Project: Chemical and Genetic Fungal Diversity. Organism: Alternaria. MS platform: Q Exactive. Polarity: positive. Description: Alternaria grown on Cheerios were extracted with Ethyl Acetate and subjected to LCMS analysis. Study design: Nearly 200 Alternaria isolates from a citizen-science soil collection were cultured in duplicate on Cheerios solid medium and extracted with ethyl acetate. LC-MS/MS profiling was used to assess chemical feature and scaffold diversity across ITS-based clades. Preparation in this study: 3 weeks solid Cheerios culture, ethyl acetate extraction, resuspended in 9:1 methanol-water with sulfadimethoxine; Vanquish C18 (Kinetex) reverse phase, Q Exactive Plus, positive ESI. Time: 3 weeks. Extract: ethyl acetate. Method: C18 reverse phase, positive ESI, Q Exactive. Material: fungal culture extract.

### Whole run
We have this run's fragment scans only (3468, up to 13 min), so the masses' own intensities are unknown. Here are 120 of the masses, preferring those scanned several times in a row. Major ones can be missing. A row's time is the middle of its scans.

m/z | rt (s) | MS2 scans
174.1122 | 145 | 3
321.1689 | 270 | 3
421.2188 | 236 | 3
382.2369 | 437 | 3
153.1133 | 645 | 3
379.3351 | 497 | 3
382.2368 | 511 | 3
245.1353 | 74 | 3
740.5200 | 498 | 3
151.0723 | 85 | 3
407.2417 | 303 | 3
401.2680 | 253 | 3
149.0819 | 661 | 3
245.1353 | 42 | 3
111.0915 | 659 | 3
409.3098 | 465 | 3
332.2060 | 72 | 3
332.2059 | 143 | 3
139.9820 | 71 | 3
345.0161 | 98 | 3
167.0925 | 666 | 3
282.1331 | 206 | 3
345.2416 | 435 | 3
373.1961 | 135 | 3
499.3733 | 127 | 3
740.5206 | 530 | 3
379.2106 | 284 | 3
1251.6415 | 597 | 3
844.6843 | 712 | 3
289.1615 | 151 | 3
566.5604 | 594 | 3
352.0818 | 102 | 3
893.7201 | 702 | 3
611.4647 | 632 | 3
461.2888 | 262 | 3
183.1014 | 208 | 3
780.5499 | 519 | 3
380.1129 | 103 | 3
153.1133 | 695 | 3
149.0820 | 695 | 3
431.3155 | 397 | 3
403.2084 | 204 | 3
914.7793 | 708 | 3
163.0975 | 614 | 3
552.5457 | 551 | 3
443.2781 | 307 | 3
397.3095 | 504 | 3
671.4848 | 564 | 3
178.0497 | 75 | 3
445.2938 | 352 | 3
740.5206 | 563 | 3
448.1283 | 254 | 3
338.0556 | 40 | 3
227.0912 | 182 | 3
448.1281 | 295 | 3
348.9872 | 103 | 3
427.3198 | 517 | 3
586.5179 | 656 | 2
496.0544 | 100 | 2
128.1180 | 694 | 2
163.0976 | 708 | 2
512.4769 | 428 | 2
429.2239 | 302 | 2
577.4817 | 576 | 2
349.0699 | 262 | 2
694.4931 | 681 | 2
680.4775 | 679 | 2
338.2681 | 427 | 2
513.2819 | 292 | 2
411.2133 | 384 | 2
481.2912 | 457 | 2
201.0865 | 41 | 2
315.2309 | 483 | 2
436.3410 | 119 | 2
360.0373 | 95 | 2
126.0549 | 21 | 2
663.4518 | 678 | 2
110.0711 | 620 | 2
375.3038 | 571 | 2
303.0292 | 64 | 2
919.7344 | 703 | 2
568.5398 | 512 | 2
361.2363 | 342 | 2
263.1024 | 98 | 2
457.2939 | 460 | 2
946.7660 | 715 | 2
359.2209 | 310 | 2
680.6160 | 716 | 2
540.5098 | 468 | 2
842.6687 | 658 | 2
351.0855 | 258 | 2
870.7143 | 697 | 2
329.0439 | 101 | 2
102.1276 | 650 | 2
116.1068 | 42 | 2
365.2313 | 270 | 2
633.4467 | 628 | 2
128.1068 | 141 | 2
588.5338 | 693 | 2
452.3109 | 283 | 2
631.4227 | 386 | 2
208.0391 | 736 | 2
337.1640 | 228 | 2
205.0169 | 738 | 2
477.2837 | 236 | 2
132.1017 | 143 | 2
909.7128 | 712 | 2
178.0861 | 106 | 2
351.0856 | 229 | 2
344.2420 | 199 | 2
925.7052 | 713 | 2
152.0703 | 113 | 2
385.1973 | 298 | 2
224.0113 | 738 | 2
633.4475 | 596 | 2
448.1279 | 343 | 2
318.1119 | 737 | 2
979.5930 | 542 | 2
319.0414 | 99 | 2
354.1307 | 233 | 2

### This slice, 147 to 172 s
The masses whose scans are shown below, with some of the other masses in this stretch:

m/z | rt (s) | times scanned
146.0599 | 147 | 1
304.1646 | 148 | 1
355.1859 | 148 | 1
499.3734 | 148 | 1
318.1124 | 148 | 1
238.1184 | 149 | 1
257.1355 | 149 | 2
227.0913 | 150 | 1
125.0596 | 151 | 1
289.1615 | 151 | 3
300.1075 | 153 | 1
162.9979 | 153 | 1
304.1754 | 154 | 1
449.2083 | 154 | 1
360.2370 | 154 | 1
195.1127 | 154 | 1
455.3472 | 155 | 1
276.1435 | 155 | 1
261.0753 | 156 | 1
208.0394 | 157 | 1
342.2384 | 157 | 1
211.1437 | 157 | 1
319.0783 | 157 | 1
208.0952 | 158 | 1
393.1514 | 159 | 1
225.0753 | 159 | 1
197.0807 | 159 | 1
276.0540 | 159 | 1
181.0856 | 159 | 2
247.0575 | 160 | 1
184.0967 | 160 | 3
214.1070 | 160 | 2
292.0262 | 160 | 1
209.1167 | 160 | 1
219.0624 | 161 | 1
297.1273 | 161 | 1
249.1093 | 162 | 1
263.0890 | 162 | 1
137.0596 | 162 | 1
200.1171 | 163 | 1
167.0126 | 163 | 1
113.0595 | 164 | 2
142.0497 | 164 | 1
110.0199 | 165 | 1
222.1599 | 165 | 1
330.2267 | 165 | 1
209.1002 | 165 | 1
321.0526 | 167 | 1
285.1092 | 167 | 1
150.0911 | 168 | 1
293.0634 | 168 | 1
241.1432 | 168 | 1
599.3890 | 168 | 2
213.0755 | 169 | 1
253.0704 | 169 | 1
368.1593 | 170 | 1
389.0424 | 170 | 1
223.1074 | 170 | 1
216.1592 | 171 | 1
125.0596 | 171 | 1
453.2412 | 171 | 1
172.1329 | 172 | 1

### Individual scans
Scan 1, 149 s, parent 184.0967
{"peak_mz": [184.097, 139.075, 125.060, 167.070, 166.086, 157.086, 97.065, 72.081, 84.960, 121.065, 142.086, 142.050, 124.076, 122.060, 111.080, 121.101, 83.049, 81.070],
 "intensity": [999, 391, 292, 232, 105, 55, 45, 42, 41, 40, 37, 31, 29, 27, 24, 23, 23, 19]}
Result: Ion C9H14NO3+, likely [M+H]+ of C9H13NO3; structure open.
Annotated peaks:
  184.097 C9H14NO3+ precursor
  167.070 C9H11O3+
  166.086 C9H12NO2+
  157.086 C8H13O3+
  142.086 C7H12NO2+
  142.050 C6H8NO3+
  139.075 C8H11O2+
  125.060 C7H9O2+
  124.076 C7H10NO+
  122.060 C7H8NO+
  121.065 C8H9O+
  111.080 C7H11O+
  97.065 C6H9O+
  83.049 C5H7O+
  81.070 C6H9+
  72.081 C4H10N+
Candidates for C9H13NO3 [M+H]+, with the chance of each:
  3-Aipta, CC(=O)C1=C(O)C(C(C)C)NC1=O 15%
  none of these 85%

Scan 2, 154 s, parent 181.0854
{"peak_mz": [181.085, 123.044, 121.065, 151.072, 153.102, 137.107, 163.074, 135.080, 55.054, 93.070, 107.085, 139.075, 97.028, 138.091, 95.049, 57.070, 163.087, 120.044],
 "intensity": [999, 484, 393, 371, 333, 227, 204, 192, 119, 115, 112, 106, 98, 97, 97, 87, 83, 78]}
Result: Ion C10H13O3+, likely [M+H]+ of C10H12O3; structure open.
Annotated peaks:
  181.085 C10H13O3+ precursor
  139.075 C8H11O2+
  135.080 C9H11O+
  123.044 C7H7O2+
  121.065 C8H9O+
  107.085 C8H11+
  97.028 C5H5O2+
  95.049 C6H7O+
  93.070 C7H9+
  57.070 C4H9+
  55.054 C4H7+

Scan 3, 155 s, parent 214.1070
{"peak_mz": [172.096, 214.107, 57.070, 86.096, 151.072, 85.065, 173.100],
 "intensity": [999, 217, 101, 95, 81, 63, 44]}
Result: Composition C10H16NO4+; not identified further.
Annotated peaks:
  214.107 C10H16NO4+ precursor
  172.096 C8H14NO3+
  86.096 C5H12N+
  85.065 C5H9O+
  57.070 C4H9+

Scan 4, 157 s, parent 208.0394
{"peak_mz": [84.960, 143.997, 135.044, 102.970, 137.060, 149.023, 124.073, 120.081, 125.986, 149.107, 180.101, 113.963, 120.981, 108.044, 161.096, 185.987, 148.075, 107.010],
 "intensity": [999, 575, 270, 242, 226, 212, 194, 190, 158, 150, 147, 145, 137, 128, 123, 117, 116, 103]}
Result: Reads as calcium adduct ion (CaC7H10N3O2+). A better scan would help confirm this.

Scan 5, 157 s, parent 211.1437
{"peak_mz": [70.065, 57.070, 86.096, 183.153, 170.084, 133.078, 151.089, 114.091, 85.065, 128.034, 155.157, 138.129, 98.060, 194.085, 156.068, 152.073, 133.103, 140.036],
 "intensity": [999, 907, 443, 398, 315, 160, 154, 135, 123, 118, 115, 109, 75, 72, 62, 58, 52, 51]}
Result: Low-mass fragments fit 114.091 C6H12NO+, 98.060 C5H8NO+, 86.096 C5H12N+, 85.065 C5H9O+, 70.065 C4H8N+, 57.070 C4H9+. Possible markers: 86.096 (leucine or isoleucine immonium), 70.065 (proline immonium). Ranked ion formulas (unconfirmed): C11H19N2O2+, score 0.24. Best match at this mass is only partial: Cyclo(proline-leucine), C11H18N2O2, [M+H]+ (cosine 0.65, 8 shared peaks).

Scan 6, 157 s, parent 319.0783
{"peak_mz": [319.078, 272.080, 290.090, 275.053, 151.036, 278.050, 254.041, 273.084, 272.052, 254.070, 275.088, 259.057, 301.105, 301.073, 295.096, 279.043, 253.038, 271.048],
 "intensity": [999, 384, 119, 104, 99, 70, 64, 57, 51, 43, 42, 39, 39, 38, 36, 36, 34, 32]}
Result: Ion C14H16NaO7+, likely [M+Na]+ of C14H16O7; structure open.

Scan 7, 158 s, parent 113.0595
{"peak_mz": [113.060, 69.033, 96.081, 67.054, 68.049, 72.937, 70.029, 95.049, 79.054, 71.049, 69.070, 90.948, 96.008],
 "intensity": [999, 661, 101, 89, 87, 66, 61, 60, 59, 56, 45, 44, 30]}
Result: Composition C6H9O2+; not identified further.
Annotated peaks:
  113.060 C6H9O2+ precursor
  95.049 C6H7O+
  71.049 C4H7O+
  69.070 C5H9+
  69.033 C4H5O+
  67.054 C5H7+
Candidates for C6H10O3 [M+H-H2O]+, with the chance of each:
  (Hydroxyethyl)methacrylate, C=C(C)C(=O)OCCO 14%
  none of these 86%

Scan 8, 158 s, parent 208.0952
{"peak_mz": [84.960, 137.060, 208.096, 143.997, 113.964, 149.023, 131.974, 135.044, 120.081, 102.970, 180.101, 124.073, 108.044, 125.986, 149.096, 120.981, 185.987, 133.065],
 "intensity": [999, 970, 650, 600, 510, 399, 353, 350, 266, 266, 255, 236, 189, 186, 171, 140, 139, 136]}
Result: Mass differences fit CO to 180.101, C3H9N to 149.023, C2H5NO2 to 133.065. Low-mass fragments fit 149.096 C10H13O+, 137.060 C8H9O2+, 120.081 C8H10N+, 108.044 C6H6NO+. Possible markers: 120.081 (phenylalanine immonium).

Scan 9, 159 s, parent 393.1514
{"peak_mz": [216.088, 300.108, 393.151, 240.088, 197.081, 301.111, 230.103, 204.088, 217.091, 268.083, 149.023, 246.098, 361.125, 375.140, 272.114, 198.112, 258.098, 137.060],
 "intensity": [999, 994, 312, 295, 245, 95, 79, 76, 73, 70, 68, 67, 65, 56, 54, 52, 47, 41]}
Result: Tentatively COC(=O)NC(C(=O)OC)C(O)Cc1c(C)nc2n(C)c3nc[nH]c3c(=O)n12 (C16H20N6O6, [M+H]+). Likely class: Carboxylic acids and derivatives.
Annotated peaks:
  393.151 C16H21N6O6+ precursor
  375.140 C16H19N6O5+
  361.125 C15H17N6O5+
  300.108 C14H14N5O3+
  272.114 C13H14N5O2+
  268.083 C13H10N5O2+
  258.098 C12H12N5O2+
  246.098 C11H12N5O2+
  240.088 C12H10N5O+
  230.103 C11H12N5O+
  216.088 C10H10N5O+
  204.088 C9H10N5O+
  198.112 C10H16NO3+
  197.081 C10H13O4+
  149.023 C8H5O3+
  137.060 C8H9O2+
Candidates for C16H20N6O6 [M+H]+, with the chance of each:
  COC(=O)NC(C(=O)OC)C(O)Cc1c(C)nc2n(C)c3nc[nH]c3c(=O)n12 66%
  COC(=O)NC(CC(O)c1c(C)nc2n(C)c3nc[nH]c3c(=O)n12)C(=O)OC (in silico) 3%
  none of these 31%

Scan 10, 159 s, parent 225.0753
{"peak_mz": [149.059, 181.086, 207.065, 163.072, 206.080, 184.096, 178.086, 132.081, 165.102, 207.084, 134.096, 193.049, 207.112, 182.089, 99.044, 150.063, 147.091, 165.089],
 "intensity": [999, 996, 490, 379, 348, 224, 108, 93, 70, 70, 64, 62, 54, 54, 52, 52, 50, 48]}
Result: Ion C11H13O5+, likely [M+H]+ of C11H12O5; structure open. A better scan would help confirm this.
Annotated peaks:
  207.065 C11H11O4+
  193.049 C10H9O4+
  181.086 C10H13O3+
  149.059 C9H9O2+
  99.044 C5H7O2+

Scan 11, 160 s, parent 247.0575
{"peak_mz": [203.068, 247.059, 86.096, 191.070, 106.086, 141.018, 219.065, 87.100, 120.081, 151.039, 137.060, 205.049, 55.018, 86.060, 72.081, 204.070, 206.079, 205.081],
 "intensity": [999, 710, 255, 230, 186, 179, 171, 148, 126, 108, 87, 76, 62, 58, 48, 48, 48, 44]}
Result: Comes out with scan 10, and the two masses fit one molecule, C11H12O5, as [M+H]+ there and [M+Na]+ here. Without that clue: Mass differences fit CO2 to 203.068. Low-mass fragments fit 141.018 C6H5O4+, 137.060 C8H9O2+, 106.086 C4H12NO2+, 86.096 C5H12N+, 86.060 C4H8NO+, 55.018 C3H3O+. Possible markers: 86.096 (leucine or isoleucine immonium).

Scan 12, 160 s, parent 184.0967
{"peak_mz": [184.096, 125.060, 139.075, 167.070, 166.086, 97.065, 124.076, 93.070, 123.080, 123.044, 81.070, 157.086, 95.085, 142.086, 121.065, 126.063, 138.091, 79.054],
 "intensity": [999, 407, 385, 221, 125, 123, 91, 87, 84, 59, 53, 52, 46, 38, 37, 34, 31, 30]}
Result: Composition C9H14NO3+; not identified further.
Annotated peaks:
  184.096 C9H14NO3+ precursor
  167.070 C9H11O3+
  166.086 C9H12NO2+
  157.086 C8H13O3+
  142.086 C7H12NO2+
  139.075 C8H11O2+
  138.091 C8H12NO+
  125.060 C7H9O2+
  124.076 C7H10NO+
  123.080 C8H11O+
  123.044 C7H7O2+
  121.065 C8H9O+
  97.065 C6H9O+
  95.085 C7H11+
  93.070 C7H9+
  81.070 C6H9+
  79.054 C6H7+

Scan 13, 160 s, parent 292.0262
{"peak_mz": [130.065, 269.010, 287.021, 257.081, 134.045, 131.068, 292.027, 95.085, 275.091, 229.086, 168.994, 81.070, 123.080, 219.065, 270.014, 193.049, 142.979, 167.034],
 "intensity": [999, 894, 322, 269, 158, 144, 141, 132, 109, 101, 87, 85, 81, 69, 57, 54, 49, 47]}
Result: Low-mass fragments fit 130.065 C9H8N+, 81.070 C6H9+. Possible markers: 130.065 (indole methylene).

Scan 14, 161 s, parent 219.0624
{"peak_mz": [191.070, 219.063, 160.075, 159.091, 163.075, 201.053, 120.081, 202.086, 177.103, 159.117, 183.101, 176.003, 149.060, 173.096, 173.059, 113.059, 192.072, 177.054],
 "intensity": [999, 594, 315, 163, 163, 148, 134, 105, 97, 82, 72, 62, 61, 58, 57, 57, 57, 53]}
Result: Mass differences fit H2O to 201.053. Low-mass fragments fit 113.059 C6H9O2+.

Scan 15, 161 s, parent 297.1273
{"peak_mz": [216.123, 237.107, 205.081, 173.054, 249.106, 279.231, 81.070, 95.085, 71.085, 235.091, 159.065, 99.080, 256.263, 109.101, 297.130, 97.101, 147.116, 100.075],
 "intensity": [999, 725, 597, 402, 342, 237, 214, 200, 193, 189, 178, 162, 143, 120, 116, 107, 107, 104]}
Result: Tentative composition C9H18N6NaO4+.
Annotated peaks:
  297.130 C9H18N6NaO4+ precursor
  249.106 C8H14N6NaO2+
  237.107 C7H14N6NaO2+
  235.091 C7H12N6NaO2+
  205.081 C6H10N6NaO+
  100.075 C5H10NO+
  71.085 C5H11+
Candidates for C9H18N6O4 [M+Na]+, with the chance of each:
  COCNc1nc(NCOC)nc(N(CO)CO)n1 8%
  COCN(COC)c1nc(N)nc(N(CO)CO)n1 7%
  COCN(CO)c1nc(N)nc(N(CO)COC)n1 (in silico) 7%
  none of these 78%

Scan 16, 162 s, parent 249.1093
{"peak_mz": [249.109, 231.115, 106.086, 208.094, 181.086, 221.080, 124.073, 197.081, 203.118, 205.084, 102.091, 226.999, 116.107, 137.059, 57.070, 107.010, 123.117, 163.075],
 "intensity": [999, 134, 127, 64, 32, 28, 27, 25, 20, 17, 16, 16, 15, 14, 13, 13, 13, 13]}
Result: Composition C12H18NaO4+; not identified further. Another ion of the same compound would help confirm this.

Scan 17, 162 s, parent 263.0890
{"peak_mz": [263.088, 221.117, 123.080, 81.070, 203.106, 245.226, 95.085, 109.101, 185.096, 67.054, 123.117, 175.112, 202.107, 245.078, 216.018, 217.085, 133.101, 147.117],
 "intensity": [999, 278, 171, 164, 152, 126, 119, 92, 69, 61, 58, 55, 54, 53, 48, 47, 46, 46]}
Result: Ion C12H16NaO5+, likely [M+Na]+ of C12H16O5; structure open. A better scan would help confirm this.
Annotated peaks:
  263.088 C12H16NaO5+ precursor
  245.078 C12H14NaO4+
  133.101 C10H13+
  123.117 C9H15+
  123.080 C8H11O+
  109.101 C8H13+
  95.085 C7H11+
  81.070 C6H9+
  67.054 C5H7+

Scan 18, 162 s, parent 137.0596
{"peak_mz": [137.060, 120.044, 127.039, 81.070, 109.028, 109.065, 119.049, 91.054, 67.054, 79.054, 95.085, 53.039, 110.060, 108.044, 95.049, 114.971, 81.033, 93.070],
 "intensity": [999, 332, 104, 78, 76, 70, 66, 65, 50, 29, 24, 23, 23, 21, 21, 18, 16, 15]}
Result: Composition C8H9O2+; not identified further.

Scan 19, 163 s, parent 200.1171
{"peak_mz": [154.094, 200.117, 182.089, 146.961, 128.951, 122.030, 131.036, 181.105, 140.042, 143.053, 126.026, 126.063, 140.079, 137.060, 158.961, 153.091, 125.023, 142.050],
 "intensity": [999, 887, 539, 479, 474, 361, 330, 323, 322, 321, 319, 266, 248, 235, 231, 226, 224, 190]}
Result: Low-mass fragments fit 142.050 C6H8NO3+.

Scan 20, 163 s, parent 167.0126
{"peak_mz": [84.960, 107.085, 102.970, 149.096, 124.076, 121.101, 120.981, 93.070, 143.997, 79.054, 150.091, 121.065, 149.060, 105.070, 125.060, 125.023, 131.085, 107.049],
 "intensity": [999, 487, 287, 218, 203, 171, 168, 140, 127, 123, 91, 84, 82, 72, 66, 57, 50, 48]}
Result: Reads as calcium adduct ion (CaC5H7N2O2+). A better scan would help confirm this.

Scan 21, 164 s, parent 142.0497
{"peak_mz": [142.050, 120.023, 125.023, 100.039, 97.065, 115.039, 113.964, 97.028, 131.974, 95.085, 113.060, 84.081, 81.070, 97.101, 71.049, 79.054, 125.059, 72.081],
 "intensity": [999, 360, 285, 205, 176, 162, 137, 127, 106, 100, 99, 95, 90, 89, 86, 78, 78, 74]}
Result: Composition C6H8NO3+; not identified further. A better scan would help confirm this.

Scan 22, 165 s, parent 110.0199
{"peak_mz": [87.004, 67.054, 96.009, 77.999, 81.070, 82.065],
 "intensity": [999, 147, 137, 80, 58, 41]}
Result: Not annotated.

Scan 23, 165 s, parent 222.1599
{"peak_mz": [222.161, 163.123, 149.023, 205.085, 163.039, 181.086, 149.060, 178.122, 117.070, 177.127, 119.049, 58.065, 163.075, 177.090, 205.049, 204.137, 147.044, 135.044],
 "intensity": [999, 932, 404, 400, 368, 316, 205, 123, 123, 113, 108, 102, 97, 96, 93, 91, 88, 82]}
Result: Tentative composition C12H20N3O+.

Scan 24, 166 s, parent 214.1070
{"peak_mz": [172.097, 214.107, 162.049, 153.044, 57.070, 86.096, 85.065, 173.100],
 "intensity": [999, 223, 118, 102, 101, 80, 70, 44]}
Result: Composition C10H16NO4+; not identified further.
Annotated peaks:
  214.107 C10H16NO4+ precursor
  172.097 C8H14NO3+
  86.096 C5H12N+
  85.065 C5H9O+
  57.070 C4H9+

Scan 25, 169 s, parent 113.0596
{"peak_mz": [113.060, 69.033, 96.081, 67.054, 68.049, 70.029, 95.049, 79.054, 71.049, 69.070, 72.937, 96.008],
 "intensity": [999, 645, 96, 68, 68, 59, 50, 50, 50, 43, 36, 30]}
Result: Composition C6H9O2+; not identified further.
Annotated peaks:
  113.060 C6H9O2+ precursor
  95.049 C6H7O+
  71.049 C4H7O+
  69.070 C5H9+
  69.033 C4H5O+
  67.054 C5H7+
Candidates for C6H10O3 [M+H-H2O]+, with the chance of each:
  (Hydroxyethyl)methacrylate, C=C(C)C(=O)OCCO 14%
  none of these 86%

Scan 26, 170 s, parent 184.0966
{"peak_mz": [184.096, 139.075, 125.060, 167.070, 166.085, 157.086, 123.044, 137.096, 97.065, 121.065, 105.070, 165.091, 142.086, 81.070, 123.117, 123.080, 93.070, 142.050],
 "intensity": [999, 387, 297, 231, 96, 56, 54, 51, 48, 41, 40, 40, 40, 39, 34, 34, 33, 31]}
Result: Composition C9H14NO3+; not identified further.
Annotated peaks:
  184.096 C9H14NO3+ precursor
  167.070 C9H11O3+
  166.085 C9H12NO2+
  157.086 C8H13O3+
  142.086 C7H12NO2+
  142.050 C6H8NO3+
  139.075 C8H11O2+
  125.060 C7H9O2+
  123.080 C8H11O+
  123.044 C7H7O2+
  121.065 C8H9O+
  105.070 C8H9+
  97.065 C6H9O+
  93.070 C7H9+
  81.070 C6H9+

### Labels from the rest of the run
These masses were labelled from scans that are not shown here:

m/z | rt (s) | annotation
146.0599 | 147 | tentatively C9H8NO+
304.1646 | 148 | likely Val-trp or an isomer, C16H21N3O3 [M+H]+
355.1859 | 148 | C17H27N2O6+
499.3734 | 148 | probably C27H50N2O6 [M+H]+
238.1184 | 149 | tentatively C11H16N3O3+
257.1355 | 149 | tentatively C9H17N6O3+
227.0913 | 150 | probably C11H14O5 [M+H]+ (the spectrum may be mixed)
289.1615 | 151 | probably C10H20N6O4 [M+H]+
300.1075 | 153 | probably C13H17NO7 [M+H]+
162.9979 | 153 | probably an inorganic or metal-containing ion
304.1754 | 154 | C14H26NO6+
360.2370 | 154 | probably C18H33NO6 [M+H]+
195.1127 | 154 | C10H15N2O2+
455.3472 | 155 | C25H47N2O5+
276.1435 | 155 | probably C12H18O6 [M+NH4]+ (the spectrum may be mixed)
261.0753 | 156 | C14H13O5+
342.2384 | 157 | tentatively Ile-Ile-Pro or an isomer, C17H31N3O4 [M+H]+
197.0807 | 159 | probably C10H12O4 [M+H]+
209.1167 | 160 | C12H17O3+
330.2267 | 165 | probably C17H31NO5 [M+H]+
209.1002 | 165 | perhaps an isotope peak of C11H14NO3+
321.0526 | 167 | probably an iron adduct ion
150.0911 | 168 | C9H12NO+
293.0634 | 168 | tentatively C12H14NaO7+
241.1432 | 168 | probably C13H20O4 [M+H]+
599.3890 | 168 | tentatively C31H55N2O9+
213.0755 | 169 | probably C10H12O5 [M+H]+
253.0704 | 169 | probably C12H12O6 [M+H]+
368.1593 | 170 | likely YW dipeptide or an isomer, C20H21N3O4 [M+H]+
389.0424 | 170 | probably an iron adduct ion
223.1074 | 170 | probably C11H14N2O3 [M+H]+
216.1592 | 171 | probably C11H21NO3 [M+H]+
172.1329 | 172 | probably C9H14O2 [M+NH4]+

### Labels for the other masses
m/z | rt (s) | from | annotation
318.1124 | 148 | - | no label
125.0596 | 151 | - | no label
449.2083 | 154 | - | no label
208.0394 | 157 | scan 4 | probably a calcium adduct ion
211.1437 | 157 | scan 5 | no label
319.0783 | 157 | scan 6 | probably C14H16O7 [M+Na]+
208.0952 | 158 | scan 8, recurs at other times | no label (perhaps background, or a peak's tail)
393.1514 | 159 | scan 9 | tentatively COC(=O)NC(C(=O)OC)C(O)Cc1c(C)nc2n(C)c3nc[nH]c3c(=O)n12, C16H20N6O6 [M+H]+
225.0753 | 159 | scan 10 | probably C11H12O5 [M+H]+
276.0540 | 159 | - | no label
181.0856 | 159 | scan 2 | probably C10H12O3 [M+H]+
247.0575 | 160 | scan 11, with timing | probably [M+Na]+ of the molecule that gives 225.0753 (C11H12O5)
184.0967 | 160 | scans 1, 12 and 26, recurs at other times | probably C9H13NO3 [M+H]+ (perhaps background, or a peak's tail)
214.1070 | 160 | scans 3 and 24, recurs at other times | C10H16NO4+ (perhaps background, or a peak's tail)
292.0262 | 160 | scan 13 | no label
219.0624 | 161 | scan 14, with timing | probably [M+Na]+ of the molecule that gives 197.0807 (C10H12O4)
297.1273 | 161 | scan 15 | tentatively C9H18N6NaO4+
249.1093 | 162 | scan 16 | probably C12H18NaO4+
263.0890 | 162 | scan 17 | probably C12H16O5 [M+Na]+
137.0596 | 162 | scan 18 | probably C8H9O2+
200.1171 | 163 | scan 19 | no label
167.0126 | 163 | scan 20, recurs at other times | probably a calcium adduct ion (perhaps background, or a peak's tail)
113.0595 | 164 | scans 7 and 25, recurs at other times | C6H9O2+ (perhaps background, or a peak's tail)
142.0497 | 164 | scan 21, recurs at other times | probably C6H8NO3+ (perhaps background, or a peak's tail)
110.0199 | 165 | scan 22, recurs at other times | no label (perhaps background, or a peak's tail)
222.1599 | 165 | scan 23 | tentatively C12H20N3O+
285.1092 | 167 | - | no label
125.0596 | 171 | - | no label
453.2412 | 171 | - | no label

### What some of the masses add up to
- At 159 s, 2 masses probably come from one molecule, C11H12O5: 225.0753 [M+H]+ and 247.0575 [M+Na]+.
- At 159 s, 2 masses probably come from one molecule, C10H12O4: 197.0807 [M+H]+ and 219.0624 [M+Na]+.